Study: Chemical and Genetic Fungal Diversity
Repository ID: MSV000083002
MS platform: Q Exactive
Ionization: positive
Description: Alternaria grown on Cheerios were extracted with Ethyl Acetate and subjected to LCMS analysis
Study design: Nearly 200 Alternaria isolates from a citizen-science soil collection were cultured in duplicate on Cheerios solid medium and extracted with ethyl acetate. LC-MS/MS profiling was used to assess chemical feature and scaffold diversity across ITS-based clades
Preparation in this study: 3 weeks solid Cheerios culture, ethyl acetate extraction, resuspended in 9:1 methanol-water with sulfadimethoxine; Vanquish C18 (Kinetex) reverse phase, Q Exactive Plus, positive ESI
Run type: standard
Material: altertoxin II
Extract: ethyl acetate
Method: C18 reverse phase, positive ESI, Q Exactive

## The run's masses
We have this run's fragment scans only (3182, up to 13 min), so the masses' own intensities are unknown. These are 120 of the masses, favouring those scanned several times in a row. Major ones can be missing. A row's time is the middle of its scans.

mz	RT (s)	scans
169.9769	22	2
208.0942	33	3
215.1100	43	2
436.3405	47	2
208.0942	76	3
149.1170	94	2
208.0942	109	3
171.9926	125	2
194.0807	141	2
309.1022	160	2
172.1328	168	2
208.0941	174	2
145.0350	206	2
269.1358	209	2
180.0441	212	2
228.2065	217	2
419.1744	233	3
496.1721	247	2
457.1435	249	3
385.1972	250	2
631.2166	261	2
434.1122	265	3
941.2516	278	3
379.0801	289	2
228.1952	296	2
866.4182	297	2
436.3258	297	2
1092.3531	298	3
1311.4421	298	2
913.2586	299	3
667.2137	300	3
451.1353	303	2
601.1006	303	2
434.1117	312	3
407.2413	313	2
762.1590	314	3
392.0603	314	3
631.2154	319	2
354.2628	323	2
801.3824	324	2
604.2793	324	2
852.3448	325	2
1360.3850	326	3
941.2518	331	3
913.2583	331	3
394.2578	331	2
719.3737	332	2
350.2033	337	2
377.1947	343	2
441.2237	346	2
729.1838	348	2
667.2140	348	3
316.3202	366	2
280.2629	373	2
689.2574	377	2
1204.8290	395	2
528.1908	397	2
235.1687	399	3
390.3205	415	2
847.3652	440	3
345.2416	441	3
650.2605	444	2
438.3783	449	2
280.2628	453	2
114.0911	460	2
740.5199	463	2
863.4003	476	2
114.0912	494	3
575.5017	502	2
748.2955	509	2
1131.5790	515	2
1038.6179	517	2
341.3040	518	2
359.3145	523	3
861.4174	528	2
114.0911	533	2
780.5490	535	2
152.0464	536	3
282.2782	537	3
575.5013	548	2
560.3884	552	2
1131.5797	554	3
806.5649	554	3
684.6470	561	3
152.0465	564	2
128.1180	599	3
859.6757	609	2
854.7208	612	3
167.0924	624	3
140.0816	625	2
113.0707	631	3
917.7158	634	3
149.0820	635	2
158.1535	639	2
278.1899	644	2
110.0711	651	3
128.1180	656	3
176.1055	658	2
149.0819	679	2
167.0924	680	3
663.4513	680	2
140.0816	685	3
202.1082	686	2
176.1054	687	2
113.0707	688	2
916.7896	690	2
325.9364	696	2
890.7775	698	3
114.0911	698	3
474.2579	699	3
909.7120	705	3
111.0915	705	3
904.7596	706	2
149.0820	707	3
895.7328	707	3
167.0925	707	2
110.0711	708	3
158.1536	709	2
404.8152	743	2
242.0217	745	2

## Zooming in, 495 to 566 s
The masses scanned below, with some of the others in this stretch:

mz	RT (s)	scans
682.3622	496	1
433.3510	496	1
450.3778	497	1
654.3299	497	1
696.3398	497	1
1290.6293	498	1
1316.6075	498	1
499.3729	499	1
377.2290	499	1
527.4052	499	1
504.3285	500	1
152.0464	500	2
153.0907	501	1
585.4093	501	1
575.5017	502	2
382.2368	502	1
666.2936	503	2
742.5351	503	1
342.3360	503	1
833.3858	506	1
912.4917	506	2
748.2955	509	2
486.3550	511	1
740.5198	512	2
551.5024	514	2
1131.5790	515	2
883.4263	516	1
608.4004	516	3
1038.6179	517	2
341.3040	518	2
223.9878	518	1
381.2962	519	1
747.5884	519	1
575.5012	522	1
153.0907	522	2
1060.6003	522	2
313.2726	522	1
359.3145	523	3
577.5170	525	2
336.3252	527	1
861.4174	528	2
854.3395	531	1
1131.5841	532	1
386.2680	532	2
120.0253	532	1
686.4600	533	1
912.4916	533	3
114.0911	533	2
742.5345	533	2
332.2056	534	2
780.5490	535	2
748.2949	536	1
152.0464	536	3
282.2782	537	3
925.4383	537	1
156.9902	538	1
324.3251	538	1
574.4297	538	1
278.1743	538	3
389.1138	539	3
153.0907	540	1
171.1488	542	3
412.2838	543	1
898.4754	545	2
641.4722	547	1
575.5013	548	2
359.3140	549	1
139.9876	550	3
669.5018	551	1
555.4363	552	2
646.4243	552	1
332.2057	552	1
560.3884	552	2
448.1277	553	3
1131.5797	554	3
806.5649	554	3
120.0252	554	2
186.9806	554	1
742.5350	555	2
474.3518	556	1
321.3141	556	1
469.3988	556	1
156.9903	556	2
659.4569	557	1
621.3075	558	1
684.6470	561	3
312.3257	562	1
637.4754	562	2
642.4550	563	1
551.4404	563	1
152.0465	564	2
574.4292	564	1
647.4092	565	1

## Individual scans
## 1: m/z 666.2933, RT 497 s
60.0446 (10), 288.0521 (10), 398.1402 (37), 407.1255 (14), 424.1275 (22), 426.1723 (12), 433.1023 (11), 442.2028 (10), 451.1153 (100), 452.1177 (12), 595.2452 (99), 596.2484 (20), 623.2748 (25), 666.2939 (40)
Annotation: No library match. Formula: undetermined. Low-mass fragments fit 60.0446 C2H6NO+.

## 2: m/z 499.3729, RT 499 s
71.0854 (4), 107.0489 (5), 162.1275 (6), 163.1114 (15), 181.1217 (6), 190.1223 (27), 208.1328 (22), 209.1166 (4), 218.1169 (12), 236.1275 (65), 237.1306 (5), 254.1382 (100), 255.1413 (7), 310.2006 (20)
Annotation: Best ion formula, uncertain: C27H51N2O6+. (p = 0.61).
Peak formulas, by exact mass:
- 71.0854 C5H11+
- 107.0489 C7H7O+
- 162.1275 C11H16N+
- 163.1114 C11H15O+
- 181.1217 C11H17O2+
- 190.1223 C12H16NO+
- 208.1328 C12H18NO2+
- 209.1166 C12H17O3+
- 218.1169 C13H16NO2+
- 236.1275 C13H18NO3+
- 254.1382 C13H20NO4+
- 310.2006 C17H28NO4+ loss of C10H23NO2

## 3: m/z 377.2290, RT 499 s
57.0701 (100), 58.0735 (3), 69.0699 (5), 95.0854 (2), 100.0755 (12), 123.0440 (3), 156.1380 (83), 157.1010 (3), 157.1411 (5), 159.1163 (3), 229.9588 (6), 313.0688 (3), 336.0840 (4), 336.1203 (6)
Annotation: Best ion formula, uncertain: C20H34NaO5+. This ion alone may not settle the call. (p = 0.80).
Peak formulas, by exact mass:
- 57.0701 C4H9+
- 69.0699 C5H9+

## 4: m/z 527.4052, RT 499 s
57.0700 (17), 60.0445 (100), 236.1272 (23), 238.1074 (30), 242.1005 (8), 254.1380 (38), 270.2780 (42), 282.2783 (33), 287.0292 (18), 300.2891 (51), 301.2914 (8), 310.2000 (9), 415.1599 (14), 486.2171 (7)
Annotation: Best ion formula, uncertain: C32H56NaO4+. This ion alone may not settle the call. Some main peaks are unassigned, so the spectrum may be mixed.

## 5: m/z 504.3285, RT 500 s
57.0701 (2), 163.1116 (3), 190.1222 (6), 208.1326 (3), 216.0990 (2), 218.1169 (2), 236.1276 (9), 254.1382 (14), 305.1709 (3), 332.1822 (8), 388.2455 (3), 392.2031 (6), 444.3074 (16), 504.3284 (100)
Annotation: Best ion formula, uncertain: C27H47NNaO6+. (p = 0.61).
Peak formulas, by exact mass:
- 57.0701 C4H9+
- 163.1116 C11H15O+
- 190.1222 C12H16NO+
- 208.1326 C12H18NO2+
- 216.0990 C11H15NNaO2+
- 218.1169 C13H16NO2+
- 236.1276 C13H18NO3+
- 254.1382 C13H20NO4+
- 305.1709 C16H26NaO4+ loss of C11H21NO2
- 332.1822 C17H27NNaO4+ loss of C10H20O2
- 388.2455 C21H35NNaO4+ loss of C6H12O2
- 392.2031 C19H31NNaO6+ loss of C8H16
- 444.3074 C25H43NNaO4+ loss of C2H4O2
- 504.3284 C27H47NNaO6+ (precursor)

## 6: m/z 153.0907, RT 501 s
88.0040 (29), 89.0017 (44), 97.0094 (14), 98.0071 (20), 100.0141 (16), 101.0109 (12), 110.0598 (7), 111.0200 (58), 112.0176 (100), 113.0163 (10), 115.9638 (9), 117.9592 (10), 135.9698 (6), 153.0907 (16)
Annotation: The ion is C9H13O2+. A better scan would help confirm this. Some main peaks are unassigned, so the spectrum may be mixed.

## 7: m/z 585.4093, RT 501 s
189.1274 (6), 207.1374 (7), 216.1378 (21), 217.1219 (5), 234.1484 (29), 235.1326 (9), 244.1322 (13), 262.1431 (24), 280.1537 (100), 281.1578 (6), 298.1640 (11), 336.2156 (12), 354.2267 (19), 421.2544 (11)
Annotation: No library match. Formula candidates: C31H57N2O8+, score 0.73. Assuming C31H57N2O8+: peaks explained: 421.2544 C19H37N2O8+, 354.2267 C19H32NO5+, 336.2156 C19H30NO4+, 298.1640 C15H24NO5+, 280.1537 C15H22NO4+, 262.1431 C15H20NO3+, 244.1322 C15H18NO2+, 235.1326 C14H19O3+, 234.1484 C14H20NO2+, 217.1219 C14H17O2+, 216.1378 C14H18NO+, 207.1374 C13H19O2+, 189.1274 C13H17O+.

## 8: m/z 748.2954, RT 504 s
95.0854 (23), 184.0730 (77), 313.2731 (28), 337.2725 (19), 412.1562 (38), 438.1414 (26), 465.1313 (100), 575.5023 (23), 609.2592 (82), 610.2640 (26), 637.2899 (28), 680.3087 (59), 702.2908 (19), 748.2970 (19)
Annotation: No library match. Formula: undetermined. Mass differences fit CH2O2 to 702.2908. Low-mass fragments fit 95.0854 C7H11+.

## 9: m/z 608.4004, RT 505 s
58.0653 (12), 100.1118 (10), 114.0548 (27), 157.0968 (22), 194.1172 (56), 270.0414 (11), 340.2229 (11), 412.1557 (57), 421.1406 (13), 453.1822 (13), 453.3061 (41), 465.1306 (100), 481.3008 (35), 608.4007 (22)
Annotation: Ion C31H54N5O7+, likely [M+H]+ of C31H53N5O7; structure open. (p = 0.99). Class: Peptidomimetics.
Peak formulas, by exact mass:
- 58.0653 C3H8N+
- 100.1118 C6H14N+
- 114.0548 C5H8NO2+
- 157.0968 C7H13N2O2+
- 194.1172 C11H16NO2+
- 340.2229 C17H30N3O4+
- 453.3061 C23H41N4O5+ loss of C8H13NO2
- 481.3008 C24H41N4O6+ loss of C7H13NO
- 608.4007 C31H54N5O7+ (precursor)
Possible structures for C31H53N5O7 [M+H]+ (probability):
- 0.10 CCC(C)C1NC(=O)C2CCCN2C(=O)C(C(C)CC)OC(=O)CCNC(=O)C(C)N(C)C(=O)C(C(C)CC)N(C)C1=O
- 0.05 CCC(C)C1N=C(O)C2CCCN2C(=O)C(CC(C)C)OC(=O)CCN=C(O)C(C)N(C)C(=O)C(C(C)CC)N(C)C1=O
- 0.85 other

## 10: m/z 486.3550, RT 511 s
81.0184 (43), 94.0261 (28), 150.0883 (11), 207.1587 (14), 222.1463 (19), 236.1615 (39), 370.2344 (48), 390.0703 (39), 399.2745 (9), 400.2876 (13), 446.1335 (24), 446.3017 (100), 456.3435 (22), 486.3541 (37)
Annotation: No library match. Formula: undetermined. Mass differences fit CH2O to 456.3435.

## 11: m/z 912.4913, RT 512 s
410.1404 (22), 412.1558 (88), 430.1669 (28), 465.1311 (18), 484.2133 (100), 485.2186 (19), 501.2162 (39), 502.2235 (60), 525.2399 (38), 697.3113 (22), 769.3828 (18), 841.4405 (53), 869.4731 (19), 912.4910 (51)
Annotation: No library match. Formula: undetermined.

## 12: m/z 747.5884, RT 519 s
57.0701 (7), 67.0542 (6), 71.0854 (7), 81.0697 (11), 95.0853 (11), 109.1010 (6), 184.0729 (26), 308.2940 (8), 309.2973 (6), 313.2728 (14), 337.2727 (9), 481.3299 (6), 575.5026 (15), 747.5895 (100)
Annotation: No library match. Formula: undetermined. Low-mass fragments fit 109.1010 C8H13+, 95.0853 C7H11+, 81.0697 C6H9+, 71.0854 C5H11+, 67.0542 C5H7+, 57.0701 C4H9+.

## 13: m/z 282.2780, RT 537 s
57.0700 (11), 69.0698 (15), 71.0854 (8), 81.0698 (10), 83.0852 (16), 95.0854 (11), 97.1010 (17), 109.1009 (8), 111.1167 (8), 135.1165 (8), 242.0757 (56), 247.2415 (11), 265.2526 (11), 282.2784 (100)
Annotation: The ion is C18H36NO+. (p = 0.99). Class: Fatty Acyls.
Peak formulas, by exact mass:
- 57.0700 C4H9+
- 69.0698 C5H9+
- 71.0854 C5H11+
- 81.0698 C6H9+
- 83.0852 C6H11+ loss of C12H25NO
- 95.0854 C7H11+ loss of C11H25NO
- 97.1010 C7H13+ loss of C11H23NO
- 109.1009 C8H13+ loss of C10H23NO
- 111.1167 C8H15+ loss of C10H21NO
- 135.1165 C10H15+
- 247.2415 C18H31+ loss of H2O + NH3
- 265.2526 C18H33O+ loss of NH3
- 282.2784 C18H36NO+ (precursor)

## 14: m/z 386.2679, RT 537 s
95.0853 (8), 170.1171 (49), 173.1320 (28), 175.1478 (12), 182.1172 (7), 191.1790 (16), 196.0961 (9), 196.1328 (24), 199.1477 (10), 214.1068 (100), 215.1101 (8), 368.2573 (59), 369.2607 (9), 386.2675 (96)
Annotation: Ion C24H36NO3+, likely [M+H]+ of C24H35NO3; structure open. (p = 0.92).
Peak formulas, by exact mass:
- 95.0853 C7H11+
- 170.1171 C9H16NO2+
- 173.1320 C13H17+
- 175.1478 C13H19+
- 182.1172 C10H16NO2+
- 191.1790 C14H23+ loss of C10H13NO3
- 196.0961 C10H14NO3+ loss of C14H22
- 196.1328 C11H18NO2+ loss of C13H18O
- 199.1477 C15H19+ loss of C9H17NO3
- 368.2573 C24H34NO2+ loss of H2O
- 386.2675 C24H36NO3+ (precursor)

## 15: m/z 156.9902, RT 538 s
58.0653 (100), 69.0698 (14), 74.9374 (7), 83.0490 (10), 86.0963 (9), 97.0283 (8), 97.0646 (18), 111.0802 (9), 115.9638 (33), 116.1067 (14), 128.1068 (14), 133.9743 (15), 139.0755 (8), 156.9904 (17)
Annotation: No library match. Formula: undetermined.

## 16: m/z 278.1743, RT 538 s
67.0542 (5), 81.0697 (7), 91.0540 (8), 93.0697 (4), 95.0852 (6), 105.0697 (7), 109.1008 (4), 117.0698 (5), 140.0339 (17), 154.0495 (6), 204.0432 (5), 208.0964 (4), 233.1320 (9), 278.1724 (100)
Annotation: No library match. Formula: undetermined. Low-mass fragments fit 154.0495 C7H8NO3+, 140.0339 C6H6NO3+, 117.0698 C9H9+, 109.1008 C8H13+, 105.0697 C8H9+, 95.0852 C7H11+, 93.0697 C7H9+, 91.0540 C7H7+, 81.0697 C6H9+, 67.0542 C5H7+. Possible markers: 91.0540 (benzyl or tropylium).

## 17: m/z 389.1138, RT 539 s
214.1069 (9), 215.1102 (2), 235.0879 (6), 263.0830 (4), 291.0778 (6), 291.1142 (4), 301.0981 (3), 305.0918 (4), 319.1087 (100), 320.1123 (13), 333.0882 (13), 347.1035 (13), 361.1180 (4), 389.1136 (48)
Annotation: Reads as metal adduct ion. (p = 0.74)

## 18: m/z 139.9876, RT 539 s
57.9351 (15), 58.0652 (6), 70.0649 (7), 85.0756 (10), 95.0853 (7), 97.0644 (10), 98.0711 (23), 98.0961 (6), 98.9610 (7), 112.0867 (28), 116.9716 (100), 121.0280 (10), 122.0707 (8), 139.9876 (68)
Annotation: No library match. Formula: undetermined.

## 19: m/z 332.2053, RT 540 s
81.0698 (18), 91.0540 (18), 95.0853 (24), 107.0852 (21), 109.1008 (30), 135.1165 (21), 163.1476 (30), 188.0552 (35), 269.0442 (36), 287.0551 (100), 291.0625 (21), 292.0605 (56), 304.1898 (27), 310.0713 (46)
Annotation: Best ion formula, uncertain: C16H30NO6+. A better scan would help confirm this.

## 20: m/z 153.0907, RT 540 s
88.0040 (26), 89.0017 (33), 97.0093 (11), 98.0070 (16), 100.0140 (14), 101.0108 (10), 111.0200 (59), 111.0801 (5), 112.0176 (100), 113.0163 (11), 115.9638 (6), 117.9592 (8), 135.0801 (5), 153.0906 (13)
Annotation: The ion is C9H13O2+. A better scan would help confirm this. Some main peaks are unassigned, so the spectrum may be mixed.

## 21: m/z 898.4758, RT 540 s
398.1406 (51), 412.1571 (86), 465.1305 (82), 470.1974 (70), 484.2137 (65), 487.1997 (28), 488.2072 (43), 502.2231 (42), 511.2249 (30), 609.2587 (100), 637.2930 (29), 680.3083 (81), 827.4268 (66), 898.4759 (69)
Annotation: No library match. Formula: undetermined.

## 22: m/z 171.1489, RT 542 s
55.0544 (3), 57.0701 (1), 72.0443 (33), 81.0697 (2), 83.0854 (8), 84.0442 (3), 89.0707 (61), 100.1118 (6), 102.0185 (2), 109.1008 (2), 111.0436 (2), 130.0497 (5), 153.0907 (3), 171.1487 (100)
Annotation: Tentatively 3-Cyclohexyl-1,1-dimethylurea, CN(C)C(=O)NC1CCCCC1 (C9H18N2O, [M+H]+). (p = 0.64).
Peak formulas, by exact mass:
- 55.0544 C4H7+ loss of C5H12N2O
- 72.0443 C3H6NO+ loss of C6H13N
- 83.0854 C6H11+ loss of C3H8N2O
- 84.0442 C4H6NO+ loss of C5H13N
- 89.0707 C3H9N2O+ loss of C6H10
- 100.1118 C6H14N+ loss of C3H5NO
- 171.1487 C9H19N2O+ (precursor)
Possible structures for C9H18N2O [M+H]+ (probability):
- 0.64 3-Cyclohexyl-1,1-dimethylurea, CN(C)C(=O)NC1CCCCC1
- 0.36 other

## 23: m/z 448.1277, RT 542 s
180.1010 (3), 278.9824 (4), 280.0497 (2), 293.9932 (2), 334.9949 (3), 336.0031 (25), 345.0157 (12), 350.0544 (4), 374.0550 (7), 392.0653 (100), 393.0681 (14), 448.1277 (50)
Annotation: Reads as metal adduct ion. (p = 0.50)

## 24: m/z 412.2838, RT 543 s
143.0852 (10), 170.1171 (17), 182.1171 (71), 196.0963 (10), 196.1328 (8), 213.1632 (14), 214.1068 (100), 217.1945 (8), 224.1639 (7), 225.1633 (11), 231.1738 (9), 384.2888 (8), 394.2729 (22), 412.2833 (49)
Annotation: The ion is C26H38NO3+. (p = 0.99). Class: Prenol lipids.
Peak formulas, by exact mass:
- 143.0852 C11H11+
- 170.1171 C9H16NO2+
- 182.1171 C10H16NO2+
- 196.0963 C10H14NO3+
- 196.1328 C11H18NO2+
- 213.1632 C16H21+ loss of C10H17NO3
- 217.1945 C16H25+ loss of C10H13NO3
- 224.1639 C13H22NO2+ loss of C13H16O
- 225.1633 C17H21+ loss of C9H17NO3
- 231.1738 C16H23O+ loss of C10H15NO2
- 384.2888 C25H38NO2+ loss of CO
- 394.2729 C26H36NO2+ loss of H2O
- 412.2833 C26H38NO3+ (precursor)

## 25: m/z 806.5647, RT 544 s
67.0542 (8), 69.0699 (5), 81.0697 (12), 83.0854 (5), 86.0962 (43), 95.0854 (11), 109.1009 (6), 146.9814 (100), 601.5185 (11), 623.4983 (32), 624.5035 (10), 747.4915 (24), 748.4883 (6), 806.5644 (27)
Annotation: Ion C44H82NNaO8P+, likely [M+Na]+ of C44H82NO8P; structure open. (p = 0.84). Class: Glycerophospholipids.
Peak formulas, by exact mass:
- 67.0542 C5H7+
- 69.0699 C5H9+
- 81.0697 C6H9+
- 83.0854 C6H11+
- 86.0962 C5H12N+
- 95.0854 C7H11+
- 109.1009 C8H13+
- 146.9814 C2H5NaO4P+
- 601.5185 C39H69O4+
- 747.4915 C41H73NaO8P+ loss of C3H9N
- 748.4883 C40H72NNaO8P+ loss of C4H10
- 806.5644 C44H82NNaO8P+ (precursor)

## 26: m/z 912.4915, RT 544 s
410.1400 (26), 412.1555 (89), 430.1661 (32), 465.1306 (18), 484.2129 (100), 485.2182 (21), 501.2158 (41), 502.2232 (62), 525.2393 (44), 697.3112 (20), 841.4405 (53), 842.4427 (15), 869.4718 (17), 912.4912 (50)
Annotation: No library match. Formula: undetermined.

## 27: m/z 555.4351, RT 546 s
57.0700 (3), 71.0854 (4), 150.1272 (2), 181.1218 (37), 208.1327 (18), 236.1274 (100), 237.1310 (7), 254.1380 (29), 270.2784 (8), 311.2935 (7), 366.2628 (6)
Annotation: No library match. Formula candidates: C31H59N2O6+, score 0.80. Top candidate: [M+NH4]+ of C31H55NO6. Assuming C31H59N2O6+: assigned product ions: 366.2628 C21H36NO4+, 311.2935 C20H39O2+, 270.2784 C17H36NO+, 254.1380 C13H20NO4+, 236.1274 C13H18NO3+, 208.1327 C12H18NO2+, 181.1218 C11H17O2+.

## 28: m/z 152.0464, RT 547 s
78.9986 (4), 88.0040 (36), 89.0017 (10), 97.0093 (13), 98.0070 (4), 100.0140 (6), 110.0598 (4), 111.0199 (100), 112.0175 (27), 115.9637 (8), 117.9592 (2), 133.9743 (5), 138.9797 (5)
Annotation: Best ion formula, uncertain: C6H11KNO+. This ion alone may not settle the call. (p = 0.61).
Peak formulas, by exact mass:
- 111.0199 C4H8KO+ loss of C2H3N

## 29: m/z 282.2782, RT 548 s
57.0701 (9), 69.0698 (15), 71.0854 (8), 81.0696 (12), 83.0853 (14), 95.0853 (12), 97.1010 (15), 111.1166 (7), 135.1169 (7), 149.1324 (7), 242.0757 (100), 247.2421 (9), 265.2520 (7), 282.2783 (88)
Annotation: The ion is C18H36NO+.

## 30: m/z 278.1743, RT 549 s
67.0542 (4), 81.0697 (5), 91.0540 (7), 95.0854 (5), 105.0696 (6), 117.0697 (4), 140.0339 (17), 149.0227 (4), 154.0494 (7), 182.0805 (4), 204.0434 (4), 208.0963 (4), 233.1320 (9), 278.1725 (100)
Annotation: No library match. Formula: undetermined. Low-mass fragments fit 154.0494 C7H8NO3+, 140.0339 C6H6NO3+, 117.0697 C9H9+, 105.0696 C8H9+, 95.0854 C7H11+, 91.0540 C7H7+, 81.0697 C6H9+, 67.0542 C5H7+. Possible markers: 91.0540 (benzyl or tropylium).

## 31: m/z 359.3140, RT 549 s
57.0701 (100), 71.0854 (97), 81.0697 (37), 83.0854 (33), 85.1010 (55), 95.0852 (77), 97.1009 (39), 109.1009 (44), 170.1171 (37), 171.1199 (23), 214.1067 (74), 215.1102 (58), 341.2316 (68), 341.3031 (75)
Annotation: Likely the lipid MG 18:0 (C21H42O4, [M+H]+). (p = 0.73).
Peak formulas, by exact mass:
- 57.0701 C4H9+
- 71.0854 C5H11+
- 81.0697 C6H9+
- 83.0854 C6H11+
- 85.1010 C6H13+
- 95.0852 C7H11+
- 97.1009 C7H13+
- 109.1009 C8H13+
- 341.3031 C21H41O3+ loss of H2O

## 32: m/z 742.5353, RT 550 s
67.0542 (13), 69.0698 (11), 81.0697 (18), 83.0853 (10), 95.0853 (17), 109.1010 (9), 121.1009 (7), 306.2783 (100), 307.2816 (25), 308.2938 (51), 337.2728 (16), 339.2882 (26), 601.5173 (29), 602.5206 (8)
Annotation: Tentatively LNAPE 18:1/N-18:2, CCCCCC=CCC=CCCCCCCCC(=O)NCCOP(=O)(O)OCC(O)COC(=O)CCCCCCCC=CCCCCCCCC or a related isomer (C41H76NO8P, [M+H]+). (p = 0.56). Class: Glycerophospholipids.
Peak formulas, by exact mass:
- 67.0542 C5H7+
- 69.0698 C5H9+
- 81.0697 C6H9+
- 83.0853 C6H11+
- 95.0853 C7H11+
- 109.1010 C8H13+
- 121.1009 C9H13+
- 306.2783 C20H36NO+
- 308.2938 C20H38NO+
- 337.2728 C21H37O3+
- 339.2882 C21H39O3+
- 601.5173 C39H69O4+ loss of C2H8NO4P

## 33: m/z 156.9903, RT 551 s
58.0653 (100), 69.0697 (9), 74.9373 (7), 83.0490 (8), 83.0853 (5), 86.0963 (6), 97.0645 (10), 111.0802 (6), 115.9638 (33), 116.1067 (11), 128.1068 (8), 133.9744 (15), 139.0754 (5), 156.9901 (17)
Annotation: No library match. Formula: undetermined.

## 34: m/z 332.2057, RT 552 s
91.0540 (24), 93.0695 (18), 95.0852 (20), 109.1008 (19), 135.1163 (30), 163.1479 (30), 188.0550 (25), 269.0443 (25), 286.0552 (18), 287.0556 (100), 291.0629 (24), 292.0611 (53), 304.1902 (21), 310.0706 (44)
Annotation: Best ion formula, uncertain: C16H30NO6+. A better scan would help confirm this.

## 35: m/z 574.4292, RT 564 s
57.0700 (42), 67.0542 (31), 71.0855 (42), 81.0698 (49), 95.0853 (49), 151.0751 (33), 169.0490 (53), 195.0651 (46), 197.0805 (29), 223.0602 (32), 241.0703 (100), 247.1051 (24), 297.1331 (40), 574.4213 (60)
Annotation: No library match. Formula: undetermined. Low-mass fragments fit 151.0751 C9H11O2+, 95.0853 C7H11+, 81.0698 C6H9+, 71.0855 C5H11+, 67.0542 C5H7+, 57.0700 C4H9+.

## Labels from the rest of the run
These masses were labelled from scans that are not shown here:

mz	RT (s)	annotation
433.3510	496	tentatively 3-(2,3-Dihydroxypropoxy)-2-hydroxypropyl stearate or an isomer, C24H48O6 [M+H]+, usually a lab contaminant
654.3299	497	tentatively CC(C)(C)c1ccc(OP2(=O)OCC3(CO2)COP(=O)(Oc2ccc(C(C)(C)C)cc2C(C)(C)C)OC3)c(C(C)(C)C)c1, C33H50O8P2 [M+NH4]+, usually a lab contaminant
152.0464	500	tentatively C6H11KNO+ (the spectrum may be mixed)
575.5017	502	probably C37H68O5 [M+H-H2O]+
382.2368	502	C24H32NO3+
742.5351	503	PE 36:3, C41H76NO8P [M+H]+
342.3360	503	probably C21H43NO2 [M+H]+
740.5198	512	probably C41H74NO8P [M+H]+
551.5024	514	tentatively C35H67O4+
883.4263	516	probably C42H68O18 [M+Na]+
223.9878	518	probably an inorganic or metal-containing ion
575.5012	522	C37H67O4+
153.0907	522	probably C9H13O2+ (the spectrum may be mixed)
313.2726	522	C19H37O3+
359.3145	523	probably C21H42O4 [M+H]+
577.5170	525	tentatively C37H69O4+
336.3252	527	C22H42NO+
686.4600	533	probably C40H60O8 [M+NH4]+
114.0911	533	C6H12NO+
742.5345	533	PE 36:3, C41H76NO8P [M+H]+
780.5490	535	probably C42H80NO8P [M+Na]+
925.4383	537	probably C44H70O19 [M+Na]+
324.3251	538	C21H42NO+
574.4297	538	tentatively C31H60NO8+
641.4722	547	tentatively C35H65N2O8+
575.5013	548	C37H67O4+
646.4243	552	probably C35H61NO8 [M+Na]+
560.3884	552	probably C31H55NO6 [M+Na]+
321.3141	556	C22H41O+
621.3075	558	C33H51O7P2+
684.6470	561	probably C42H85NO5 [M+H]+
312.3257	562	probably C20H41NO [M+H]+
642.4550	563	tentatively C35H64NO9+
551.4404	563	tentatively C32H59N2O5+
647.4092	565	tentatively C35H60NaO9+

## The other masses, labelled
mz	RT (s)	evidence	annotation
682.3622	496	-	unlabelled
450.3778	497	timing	probably [M+NH4]+ of the molecule that gives 433.3510 (C24H48O6), usually a lab contaminant
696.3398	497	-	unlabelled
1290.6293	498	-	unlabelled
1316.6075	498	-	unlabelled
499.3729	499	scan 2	tentatively C27H51N2O6+
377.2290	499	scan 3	tentatively C20H34NaO5+
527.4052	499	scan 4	tentatively C32H56NaO4+ (the spectrum may be mixed)
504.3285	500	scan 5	tentatively C27H47NNaO6+
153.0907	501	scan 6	probably C9H13O2+ (the spectrum may be mixed)
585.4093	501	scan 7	unlabelled
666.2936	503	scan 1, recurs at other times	unlabelled (perhaps background, or a peak's tail)
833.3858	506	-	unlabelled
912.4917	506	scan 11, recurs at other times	unlabelled (perhaps background, or a peak's tail)
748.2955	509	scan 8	unlabelled
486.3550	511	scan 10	unlabelled
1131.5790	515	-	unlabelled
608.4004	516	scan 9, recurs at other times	probably C31H53N5O7 [M+H]+ (perhaps background, or a peak's tail)
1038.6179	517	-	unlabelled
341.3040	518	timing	probably [M+H-H2O]+ of the molecule that gives 359.3145 (C21H42O4)
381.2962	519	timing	probably [M+Na]+ of the molecule that gives 359.3145 (C21H42O4)
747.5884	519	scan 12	unlabelled
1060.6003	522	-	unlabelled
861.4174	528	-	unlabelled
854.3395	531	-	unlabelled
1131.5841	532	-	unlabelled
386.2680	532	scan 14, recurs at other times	probably C24H35NO3 [M+H]+ (perhaps background, or a peak's tail)
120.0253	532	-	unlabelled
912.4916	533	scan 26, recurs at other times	unlabelled (perhaps background, or a peak's tail)
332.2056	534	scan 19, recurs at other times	tentatively C16H30NO6+ (perhaps background, or a peak's tail)
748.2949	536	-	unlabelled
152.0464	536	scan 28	tentatively C6H11KNO+
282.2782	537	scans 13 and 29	C18H36NO+
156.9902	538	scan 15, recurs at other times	unlabelled (perhaps background, or a peak's tail)
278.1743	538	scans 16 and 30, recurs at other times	unlabelled (perhaps background, or a peak's tail)
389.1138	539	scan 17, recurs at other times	probably a metal adduct ion (perhaps background, or a peak's tail)
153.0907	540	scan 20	probably C9H13O2+ (the spectrum may be mixed)
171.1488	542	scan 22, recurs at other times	tentatively 3-Cyclohexyl-1,1-dimethylurea, C9H18N2O [M+H]+ (perhaps background, or a peak's tail)
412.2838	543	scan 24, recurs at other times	C26H38NO3+ (perhaps background, or a peak's tail)
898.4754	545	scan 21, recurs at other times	unlabelled (perhaps background, or a peak's tail)
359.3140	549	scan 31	likely MG 18:0, C21H42O4 [M+H]+
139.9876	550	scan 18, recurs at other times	unlabelled (perhaps background, or a peak's tail)
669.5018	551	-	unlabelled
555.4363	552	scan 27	unlabelled
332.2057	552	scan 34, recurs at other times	tentatively C16H30NO6+ (perhaps background, or a peak's tail)
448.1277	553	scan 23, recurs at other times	probably a metal adduct ion (perhaps background, or a peak's tail)
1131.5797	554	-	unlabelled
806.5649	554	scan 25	probably C44H82NO8P [M+Na]+
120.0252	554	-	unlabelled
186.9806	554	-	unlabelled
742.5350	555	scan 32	tentatively LNAPE 18:1/N-18:2 or an isomer, C41H76NO8P [M+H]+
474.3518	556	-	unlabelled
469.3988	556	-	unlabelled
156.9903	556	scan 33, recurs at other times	unlabelled (perhaps background, or a peak's tail)
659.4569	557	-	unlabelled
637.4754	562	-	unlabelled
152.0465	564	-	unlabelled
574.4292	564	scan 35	unlabelled

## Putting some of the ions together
- At 496 s, 2 masses probably come from one molecule, tentatively 3-(2,3-Dihydroxypropoxy)-2-hydroxypropyl stearate or an isomer (C24H48O6), usually a lab contaminant: 433.3510 [M+H]+ and 450.3778 [M+NH4]+.
- At 523 s, 3 masses probably come from one molecule, C21H42O4: 359.3145 [M+H]+, 381.2962 [M+Na]+ and 341.3040 [M+H-H2O]+.